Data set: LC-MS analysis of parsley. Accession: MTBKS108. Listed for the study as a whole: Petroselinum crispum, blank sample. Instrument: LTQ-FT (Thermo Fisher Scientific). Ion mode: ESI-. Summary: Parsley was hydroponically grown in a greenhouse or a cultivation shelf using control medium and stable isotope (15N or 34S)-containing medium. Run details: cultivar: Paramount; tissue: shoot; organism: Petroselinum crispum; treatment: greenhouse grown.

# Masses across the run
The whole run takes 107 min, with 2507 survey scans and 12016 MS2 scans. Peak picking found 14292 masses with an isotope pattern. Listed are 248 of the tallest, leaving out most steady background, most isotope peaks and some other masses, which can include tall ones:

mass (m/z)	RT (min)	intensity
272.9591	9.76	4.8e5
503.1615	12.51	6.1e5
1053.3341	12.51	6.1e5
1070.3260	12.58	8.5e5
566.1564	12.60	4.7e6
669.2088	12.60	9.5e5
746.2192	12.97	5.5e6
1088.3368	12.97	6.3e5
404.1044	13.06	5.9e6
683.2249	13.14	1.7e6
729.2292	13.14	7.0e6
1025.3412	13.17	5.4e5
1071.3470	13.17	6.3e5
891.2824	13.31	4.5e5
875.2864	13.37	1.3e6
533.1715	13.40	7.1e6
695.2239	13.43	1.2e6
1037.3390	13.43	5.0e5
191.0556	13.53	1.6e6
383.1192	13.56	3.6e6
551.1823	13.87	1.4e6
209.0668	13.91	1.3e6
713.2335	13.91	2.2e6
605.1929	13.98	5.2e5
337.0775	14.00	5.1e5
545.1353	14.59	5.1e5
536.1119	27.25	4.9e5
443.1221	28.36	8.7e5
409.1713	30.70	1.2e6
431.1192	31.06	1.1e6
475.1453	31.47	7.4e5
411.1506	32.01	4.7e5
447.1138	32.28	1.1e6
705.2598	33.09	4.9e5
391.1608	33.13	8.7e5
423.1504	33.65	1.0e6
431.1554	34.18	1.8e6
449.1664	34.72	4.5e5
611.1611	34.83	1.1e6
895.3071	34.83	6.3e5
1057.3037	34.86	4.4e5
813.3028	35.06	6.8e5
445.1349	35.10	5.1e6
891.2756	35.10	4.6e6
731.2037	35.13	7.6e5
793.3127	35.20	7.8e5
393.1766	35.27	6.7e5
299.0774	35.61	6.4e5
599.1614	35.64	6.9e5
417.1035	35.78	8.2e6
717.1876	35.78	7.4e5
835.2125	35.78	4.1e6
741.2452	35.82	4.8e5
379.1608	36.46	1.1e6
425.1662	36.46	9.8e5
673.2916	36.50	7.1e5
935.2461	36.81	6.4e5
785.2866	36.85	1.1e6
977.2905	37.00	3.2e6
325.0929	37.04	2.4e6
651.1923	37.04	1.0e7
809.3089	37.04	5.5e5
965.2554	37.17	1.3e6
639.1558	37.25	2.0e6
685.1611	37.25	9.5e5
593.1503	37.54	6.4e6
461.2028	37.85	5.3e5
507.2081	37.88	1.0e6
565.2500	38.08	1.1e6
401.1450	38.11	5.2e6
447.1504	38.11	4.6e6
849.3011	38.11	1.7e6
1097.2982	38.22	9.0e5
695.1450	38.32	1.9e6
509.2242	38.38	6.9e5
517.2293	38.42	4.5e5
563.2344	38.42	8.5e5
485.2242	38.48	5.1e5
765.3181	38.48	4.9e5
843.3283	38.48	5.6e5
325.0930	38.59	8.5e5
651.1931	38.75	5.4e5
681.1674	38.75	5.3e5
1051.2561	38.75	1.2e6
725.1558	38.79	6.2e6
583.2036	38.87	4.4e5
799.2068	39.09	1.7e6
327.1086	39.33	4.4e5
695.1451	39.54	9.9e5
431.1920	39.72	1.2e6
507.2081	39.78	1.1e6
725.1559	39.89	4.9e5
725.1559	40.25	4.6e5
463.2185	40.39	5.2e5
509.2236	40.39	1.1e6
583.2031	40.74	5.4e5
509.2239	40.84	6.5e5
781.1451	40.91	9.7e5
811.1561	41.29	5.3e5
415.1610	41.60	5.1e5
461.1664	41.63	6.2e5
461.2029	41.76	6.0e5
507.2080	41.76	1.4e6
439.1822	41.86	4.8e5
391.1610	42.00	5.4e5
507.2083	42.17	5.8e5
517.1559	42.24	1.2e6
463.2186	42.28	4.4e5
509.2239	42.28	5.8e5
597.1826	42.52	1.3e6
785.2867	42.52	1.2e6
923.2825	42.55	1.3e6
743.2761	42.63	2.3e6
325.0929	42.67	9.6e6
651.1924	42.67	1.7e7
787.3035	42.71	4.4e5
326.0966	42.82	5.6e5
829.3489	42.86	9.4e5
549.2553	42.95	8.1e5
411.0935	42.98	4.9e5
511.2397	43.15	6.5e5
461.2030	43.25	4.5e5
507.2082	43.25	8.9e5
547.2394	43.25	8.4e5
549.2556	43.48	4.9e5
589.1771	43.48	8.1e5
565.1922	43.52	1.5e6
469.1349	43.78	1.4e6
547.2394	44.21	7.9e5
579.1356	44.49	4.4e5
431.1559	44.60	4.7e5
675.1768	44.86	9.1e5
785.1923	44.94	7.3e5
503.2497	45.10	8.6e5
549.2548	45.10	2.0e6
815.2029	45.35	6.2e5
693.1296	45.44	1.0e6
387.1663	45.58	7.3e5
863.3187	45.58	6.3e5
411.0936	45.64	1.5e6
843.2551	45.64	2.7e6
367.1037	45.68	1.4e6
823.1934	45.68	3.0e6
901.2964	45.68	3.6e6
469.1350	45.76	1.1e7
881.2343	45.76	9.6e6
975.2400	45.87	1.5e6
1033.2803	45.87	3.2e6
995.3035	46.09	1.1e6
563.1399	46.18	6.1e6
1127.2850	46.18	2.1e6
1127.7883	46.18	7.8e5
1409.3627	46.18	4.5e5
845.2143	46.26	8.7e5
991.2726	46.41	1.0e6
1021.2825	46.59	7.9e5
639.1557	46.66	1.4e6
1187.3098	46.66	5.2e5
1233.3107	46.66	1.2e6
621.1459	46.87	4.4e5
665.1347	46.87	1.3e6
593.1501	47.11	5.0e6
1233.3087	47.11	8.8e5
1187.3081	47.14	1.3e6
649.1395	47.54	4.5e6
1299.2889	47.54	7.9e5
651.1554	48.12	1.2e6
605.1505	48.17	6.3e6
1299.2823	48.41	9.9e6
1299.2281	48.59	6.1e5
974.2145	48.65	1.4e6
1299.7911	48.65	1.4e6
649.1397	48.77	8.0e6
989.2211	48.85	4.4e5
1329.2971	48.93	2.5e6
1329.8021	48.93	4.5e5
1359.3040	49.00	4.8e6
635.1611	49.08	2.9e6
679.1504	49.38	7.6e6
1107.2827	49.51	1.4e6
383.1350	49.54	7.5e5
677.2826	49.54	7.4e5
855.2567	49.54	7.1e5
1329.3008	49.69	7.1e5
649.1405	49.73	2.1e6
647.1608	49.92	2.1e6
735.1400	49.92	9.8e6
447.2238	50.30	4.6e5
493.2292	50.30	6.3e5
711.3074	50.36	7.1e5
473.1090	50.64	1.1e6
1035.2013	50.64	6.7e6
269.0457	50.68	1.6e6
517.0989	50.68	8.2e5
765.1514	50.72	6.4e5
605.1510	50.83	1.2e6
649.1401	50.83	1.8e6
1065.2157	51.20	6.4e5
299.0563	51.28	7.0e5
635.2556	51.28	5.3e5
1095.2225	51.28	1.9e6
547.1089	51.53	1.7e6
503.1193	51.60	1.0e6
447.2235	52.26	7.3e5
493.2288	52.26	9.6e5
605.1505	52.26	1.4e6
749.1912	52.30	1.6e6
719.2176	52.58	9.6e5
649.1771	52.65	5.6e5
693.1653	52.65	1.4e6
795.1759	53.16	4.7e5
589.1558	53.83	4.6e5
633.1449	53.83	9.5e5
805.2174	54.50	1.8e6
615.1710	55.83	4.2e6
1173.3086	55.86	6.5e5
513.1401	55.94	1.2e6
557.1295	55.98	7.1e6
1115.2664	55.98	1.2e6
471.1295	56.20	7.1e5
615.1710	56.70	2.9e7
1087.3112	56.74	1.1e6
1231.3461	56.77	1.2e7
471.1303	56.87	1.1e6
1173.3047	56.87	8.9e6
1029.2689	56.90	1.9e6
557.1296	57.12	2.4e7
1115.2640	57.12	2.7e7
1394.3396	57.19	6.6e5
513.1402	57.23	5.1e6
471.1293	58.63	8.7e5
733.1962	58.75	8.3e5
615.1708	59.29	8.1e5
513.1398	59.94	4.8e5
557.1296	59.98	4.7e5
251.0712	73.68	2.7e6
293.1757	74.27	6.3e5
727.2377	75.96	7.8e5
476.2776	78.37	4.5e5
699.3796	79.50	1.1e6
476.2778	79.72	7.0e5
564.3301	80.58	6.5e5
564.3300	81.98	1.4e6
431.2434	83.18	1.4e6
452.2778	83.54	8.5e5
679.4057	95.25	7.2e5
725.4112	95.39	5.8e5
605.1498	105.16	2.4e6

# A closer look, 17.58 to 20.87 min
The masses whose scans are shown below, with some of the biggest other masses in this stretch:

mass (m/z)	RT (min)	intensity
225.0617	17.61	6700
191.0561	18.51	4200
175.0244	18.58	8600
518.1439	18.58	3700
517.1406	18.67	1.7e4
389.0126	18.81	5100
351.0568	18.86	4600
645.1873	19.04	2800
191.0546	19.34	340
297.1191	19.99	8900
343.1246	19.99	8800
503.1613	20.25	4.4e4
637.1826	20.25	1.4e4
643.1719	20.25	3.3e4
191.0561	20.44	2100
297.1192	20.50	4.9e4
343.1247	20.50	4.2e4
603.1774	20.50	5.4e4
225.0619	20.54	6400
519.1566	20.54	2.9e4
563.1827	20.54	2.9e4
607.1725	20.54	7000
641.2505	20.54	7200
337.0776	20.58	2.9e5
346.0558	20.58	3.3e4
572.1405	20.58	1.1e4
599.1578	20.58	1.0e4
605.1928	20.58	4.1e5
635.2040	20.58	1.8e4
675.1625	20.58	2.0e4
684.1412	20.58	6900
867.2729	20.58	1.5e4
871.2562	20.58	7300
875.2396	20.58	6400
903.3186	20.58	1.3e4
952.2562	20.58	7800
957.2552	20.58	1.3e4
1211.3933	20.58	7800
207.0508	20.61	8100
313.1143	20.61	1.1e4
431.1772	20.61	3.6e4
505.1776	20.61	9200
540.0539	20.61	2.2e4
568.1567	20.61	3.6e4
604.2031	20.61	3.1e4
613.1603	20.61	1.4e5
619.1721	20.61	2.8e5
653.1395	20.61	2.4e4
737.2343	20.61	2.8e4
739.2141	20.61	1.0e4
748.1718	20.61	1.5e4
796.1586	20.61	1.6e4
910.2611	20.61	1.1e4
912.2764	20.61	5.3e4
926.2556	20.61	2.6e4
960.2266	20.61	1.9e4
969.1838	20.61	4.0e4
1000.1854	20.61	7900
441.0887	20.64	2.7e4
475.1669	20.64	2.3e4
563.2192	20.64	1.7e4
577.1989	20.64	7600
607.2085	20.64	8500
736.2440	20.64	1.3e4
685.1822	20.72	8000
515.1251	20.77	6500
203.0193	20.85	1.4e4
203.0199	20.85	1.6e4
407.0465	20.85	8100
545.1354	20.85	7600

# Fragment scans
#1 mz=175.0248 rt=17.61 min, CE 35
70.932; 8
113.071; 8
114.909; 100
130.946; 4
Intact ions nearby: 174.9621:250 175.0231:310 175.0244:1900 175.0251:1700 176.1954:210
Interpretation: Tentative composition C6H7O6-. This scan alone may not settle the call. Some main peaks are unassigned, so the spectrum may be mixed. The spectrum may be mixed.

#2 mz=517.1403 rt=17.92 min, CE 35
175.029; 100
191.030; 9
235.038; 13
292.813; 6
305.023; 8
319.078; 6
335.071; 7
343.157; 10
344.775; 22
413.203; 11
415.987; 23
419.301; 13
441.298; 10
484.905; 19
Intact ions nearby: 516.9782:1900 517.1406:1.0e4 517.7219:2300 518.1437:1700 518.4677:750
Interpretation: Tentative composition C18H29O17-. This scan alone may not settle the call. Some main peaks are unassigned, so the spectrum may be mixed.

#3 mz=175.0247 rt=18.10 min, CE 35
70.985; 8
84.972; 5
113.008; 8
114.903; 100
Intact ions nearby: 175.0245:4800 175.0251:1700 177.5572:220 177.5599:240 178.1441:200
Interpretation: Tentative composition C6H7O6-. This scan alone may not settle the call. Some main peaks are unassigned, so the spectrum may be mixed.

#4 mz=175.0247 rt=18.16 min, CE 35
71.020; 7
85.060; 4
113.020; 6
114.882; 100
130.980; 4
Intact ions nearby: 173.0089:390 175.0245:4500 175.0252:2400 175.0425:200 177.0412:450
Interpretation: The ion is C6H7O6-. This scan alone may not settle the call. Some main peaks are unassigned, so the spectrum may be mixed.

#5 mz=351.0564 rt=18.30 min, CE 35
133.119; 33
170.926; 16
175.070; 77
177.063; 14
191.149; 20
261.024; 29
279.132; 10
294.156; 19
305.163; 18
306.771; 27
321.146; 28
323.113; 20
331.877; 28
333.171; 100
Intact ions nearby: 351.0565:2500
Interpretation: Tentative composition C12H15O12-. This ion alone may not settle the call. Some main peaks are unassigned, so the spectrum may be mixed.

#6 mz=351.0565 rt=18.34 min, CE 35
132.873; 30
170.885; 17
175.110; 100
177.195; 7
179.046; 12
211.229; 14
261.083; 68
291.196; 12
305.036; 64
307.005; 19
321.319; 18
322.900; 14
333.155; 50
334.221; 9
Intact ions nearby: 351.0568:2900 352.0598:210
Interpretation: Tentative composition C12H15O12-. This ion alone may not settle the call. Some main peaks are unassigned, so the spectrum may be mixed.

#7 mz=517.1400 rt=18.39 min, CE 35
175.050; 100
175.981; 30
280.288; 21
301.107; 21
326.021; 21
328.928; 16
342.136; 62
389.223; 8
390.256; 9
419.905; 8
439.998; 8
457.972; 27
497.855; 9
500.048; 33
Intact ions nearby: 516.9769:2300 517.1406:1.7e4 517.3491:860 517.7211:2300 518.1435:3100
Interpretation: Tentative composition C18H29O17-. This scan alone may not settle the call. Some main peaks are unassigned, so the spectrum may be mixed.

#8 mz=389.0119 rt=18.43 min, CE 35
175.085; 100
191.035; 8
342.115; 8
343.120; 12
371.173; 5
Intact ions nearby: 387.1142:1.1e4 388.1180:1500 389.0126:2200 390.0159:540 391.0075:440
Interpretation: Ranked ion formulas (unconfirmed): C13H13N2O8S2- 0.55. Top candidate: [M-H]- of C13H14N2O8S2.

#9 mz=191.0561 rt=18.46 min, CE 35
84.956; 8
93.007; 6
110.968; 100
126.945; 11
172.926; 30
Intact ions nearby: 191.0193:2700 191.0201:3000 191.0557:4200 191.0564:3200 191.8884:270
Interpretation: Tentative composition C7H11O6-. Some main peaks are unassigned, so the spectrum may be mixed. The spectrum may be mixed.

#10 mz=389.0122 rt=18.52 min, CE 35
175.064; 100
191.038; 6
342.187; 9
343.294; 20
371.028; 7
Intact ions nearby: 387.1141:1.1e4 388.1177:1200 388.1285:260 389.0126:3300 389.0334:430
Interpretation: Ranked ion formulas (unconfirmed): C13H13N2O8S2- 0.14.

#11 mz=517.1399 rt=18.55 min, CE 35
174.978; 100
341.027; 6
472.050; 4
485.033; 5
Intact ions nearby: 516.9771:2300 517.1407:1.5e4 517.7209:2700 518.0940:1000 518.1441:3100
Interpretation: Tentative composition C18H29O17-. This scan alone may not settle the call. Some main peaks are unassigned, so the spectrum may be mixed.

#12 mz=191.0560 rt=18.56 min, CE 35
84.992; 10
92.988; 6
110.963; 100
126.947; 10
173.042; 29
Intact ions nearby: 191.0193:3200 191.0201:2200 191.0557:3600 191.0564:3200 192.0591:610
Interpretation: Tentative composition C7H11O6-. This scan alone may not settle the call. Some main peaks are unassigned, so the spectrum may be mixed. The spectrum may be mixed.

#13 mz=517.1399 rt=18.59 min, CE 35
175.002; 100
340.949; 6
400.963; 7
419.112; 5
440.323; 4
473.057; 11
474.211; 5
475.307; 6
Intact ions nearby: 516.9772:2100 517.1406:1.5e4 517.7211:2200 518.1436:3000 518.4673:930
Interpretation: Tentative composition C18H29O17-. This scan alone may not settle the call.

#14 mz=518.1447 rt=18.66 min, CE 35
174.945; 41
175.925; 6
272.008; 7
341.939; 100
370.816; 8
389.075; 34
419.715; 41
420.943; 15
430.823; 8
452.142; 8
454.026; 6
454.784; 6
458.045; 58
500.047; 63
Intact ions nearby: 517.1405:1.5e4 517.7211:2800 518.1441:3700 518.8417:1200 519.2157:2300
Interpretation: Tentative composition C18H29O17-. The selected precursor is its M+1 isotope peak. The spectrum may be mixed.

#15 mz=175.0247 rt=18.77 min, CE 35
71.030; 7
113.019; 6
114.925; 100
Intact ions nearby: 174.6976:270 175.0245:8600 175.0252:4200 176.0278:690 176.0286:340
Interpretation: Tentative composition C6H7O6-. Some main peaks are unassigned, so the spectrum may be mixed.

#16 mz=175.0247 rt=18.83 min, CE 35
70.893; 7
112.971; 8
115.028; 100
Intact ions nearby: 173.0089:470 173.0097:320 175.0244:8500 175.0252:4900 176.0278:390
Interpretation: Tentative composition C6H7O6-. This scan alone may not settle the call. Some main peaks are unassigned, so the spectrum may be mixed.

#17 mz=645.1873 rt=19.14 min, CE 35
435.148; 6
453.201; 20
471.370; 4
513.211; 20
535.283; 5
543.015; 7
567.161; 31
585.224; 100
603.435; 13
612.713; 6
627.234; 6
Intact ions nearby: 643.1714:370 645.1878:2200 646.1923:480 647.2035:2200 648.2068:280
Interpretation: Ion C32H32F3N2O7S-; neutral C32H33F3N2O7S, RDBE 16; structure open.
Peaks: 435.148 C22H27O7S-; 585.224 C31H32F3N2O6- (loss of COS)

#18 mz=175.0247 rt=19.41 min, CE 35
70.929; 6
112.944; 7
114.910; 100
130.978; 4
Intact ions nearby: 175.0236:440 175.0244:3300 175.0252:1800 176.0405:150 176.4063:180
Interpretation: Tentative composition C6H7O6-. Some main peaks are unassigned, so the spectrum may be mixed.

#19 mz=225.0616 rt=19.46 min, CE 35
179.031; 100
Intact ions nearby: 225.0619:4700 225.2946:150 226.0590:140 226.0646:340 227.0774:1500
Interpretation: Tentative composition C7H13O8-. This scan alone may not settle the call. Some main peaks are unassigned, so the spectrum may be mixed.

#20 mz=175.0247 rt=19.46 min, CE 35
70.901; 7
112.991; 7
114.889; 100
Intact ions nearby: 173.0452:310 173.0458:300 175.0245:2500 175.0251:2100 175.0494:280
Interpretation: Tentative composition C6H7O6-. This scan alone may not settle the call. Some main peaks are unassigned, so the spectrum may be mixed. The spectrum may be mixed.

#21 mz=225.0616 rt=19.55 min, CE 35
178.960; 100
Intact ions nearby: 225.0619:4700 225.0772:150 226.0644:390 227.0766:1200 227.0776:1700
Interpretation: Tentative composition C7H13O8-. This scan alone may not settle the call. Some main peaks are unassigned, so the spectrum may be mixed.

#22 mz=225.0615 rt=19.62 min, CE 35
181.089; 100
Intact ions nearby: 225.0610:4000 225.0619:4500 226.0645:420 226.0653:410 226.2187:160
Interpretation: Tentative composition C7H13O8-. This scan alone may not settle the call. Some main peaks are unassigned, so the spectrum may be mixed.

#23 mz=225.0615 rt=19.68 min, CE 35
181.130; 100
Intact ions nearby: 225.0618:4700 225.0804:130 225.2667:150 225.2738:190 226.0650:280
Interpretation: The ion is C7H13O8-. This scan alone may not settle the call. Some main peaks are unassigned, so the spectrum may be mixed.

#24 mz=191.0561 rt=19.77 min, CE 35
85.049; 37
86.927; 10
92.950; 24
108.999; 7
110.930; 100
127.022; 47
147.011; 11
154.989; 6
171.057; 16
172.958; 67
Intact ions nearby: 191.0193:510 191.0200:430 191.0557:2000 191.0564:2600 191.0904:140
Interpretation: Tentative composition C7H11O6-. This scan alone may not settle the call. Some main peaks are unassigned, so the spectrum may be mixed. The spectrum may be mixed.

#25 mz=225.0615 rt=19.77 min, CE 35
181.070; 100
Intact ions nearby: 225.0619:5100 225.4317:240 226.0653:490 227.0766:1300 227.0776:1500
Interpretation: The ion is C7H13O8-. This scan alone may not settle the call.

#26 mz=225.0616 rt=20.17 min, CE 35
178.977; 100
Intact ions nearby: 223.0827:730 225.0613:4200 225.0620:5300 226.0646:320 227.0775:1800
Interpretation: Tentative composition C7H13O8-. Some main peaks are unassigned, so the spectrum may be mixed.

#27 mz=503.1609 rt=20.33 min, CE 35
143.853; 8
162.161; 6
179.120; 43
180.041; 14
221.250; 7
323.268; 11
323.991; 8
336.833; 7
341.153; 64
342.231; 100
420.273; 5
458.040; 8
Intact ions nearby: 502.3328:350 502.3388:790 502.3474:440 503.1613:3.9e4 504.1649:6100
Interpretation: Tentative composition C18H31O16-. This ion alone may not settle the call. Some main peaks are unassigned, so the spectrum may be mixed.

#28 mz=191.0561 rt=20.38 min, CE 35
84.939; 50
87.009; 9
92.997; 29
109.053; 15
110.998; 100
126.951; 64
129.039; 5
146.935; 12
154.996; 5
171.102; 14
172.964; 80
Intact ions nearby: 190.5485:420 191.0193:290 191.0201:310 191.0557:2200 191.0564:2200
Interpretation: Tentative composition C7H11O6-. This scan alone may not settle the call. Some main peaks are unassigned, so the spectrum may be mixed. The spectrum may be mixed.

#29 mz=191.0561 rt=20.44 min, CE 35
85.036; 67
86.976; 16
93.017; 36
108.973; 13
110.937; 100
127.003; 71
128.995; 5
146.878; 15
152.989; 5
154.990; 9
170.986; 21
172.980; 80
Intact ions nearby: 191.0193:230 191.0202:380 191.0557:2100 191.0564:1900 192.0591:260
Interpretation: Tentative composition C7H11O6-. This scan alone may not settle the call. Some main peaks are unassigned, so the spectrum may be mixed. The spectrum may be mixed.

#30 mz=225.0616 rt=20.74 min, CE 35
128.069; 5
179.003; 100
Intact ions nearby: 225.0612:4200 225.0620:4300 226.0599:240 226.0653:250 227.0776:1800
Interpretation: Tentative composition C7H13O8-. Some main peaks are unassigned, so the spectrum may be mixed. The spectrum may be mixed.

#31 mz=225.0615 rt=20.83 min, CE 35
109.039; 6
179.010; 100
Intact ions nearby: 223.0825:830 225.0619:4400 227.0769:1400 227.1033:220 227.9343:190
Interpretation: The ion is C7H13O8-. This scan alone may not settle the call. Some main peaks are unassigned, so the spectrum may be mixed.

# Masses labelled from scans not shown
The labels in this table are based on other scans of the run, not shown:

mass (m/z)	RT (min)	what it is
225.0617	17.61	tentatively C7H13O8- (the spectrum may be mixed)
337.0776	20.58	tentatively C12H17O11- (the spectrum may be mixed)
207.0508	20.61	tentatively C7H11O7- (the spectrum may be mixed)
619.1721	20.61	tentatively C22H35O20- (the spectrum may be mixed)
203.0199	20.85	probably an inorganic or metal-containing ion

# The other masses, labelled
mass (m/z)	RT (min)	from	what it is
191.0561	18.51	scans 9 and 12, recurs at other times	tentatively C7H11O6- (the spectrum may be mixed) (perhaps background, or a peak's tail)
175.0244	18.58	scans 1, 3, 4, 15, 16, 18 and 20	tentatively C6H7O6- (the spectrum may be mixed)
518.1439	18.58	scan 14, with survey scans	probably an isotope peak of 517.1406
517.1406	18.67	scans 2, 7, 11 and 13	tentatively C18H29O17- (the spectrum may be mixed)
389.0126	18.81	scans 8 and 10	unassigned
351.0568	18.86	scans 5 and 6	tentatively C12H15O12- (the spectrum may be mixed)
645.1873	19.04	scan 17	C32H32F3N2O7S-
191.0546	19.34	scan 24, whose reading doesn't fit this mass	unassigned
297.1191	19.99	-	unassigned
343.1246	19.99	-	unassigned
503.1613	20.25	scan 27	tentatively C18H31O16- (the spectrum may be mixed)
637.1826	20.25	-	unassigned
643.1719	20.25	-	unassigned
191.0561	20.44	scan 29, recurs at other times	tentatively C7H11O6- (the spectrum may be mixed) (perhaps background, or a peak's tail)
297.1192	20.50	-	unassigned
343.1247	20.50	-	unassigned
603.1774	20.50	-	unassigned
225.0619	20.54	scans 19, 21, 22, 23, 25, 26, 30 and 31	tentatively C7H13O8- (the spectrum may be mixed)
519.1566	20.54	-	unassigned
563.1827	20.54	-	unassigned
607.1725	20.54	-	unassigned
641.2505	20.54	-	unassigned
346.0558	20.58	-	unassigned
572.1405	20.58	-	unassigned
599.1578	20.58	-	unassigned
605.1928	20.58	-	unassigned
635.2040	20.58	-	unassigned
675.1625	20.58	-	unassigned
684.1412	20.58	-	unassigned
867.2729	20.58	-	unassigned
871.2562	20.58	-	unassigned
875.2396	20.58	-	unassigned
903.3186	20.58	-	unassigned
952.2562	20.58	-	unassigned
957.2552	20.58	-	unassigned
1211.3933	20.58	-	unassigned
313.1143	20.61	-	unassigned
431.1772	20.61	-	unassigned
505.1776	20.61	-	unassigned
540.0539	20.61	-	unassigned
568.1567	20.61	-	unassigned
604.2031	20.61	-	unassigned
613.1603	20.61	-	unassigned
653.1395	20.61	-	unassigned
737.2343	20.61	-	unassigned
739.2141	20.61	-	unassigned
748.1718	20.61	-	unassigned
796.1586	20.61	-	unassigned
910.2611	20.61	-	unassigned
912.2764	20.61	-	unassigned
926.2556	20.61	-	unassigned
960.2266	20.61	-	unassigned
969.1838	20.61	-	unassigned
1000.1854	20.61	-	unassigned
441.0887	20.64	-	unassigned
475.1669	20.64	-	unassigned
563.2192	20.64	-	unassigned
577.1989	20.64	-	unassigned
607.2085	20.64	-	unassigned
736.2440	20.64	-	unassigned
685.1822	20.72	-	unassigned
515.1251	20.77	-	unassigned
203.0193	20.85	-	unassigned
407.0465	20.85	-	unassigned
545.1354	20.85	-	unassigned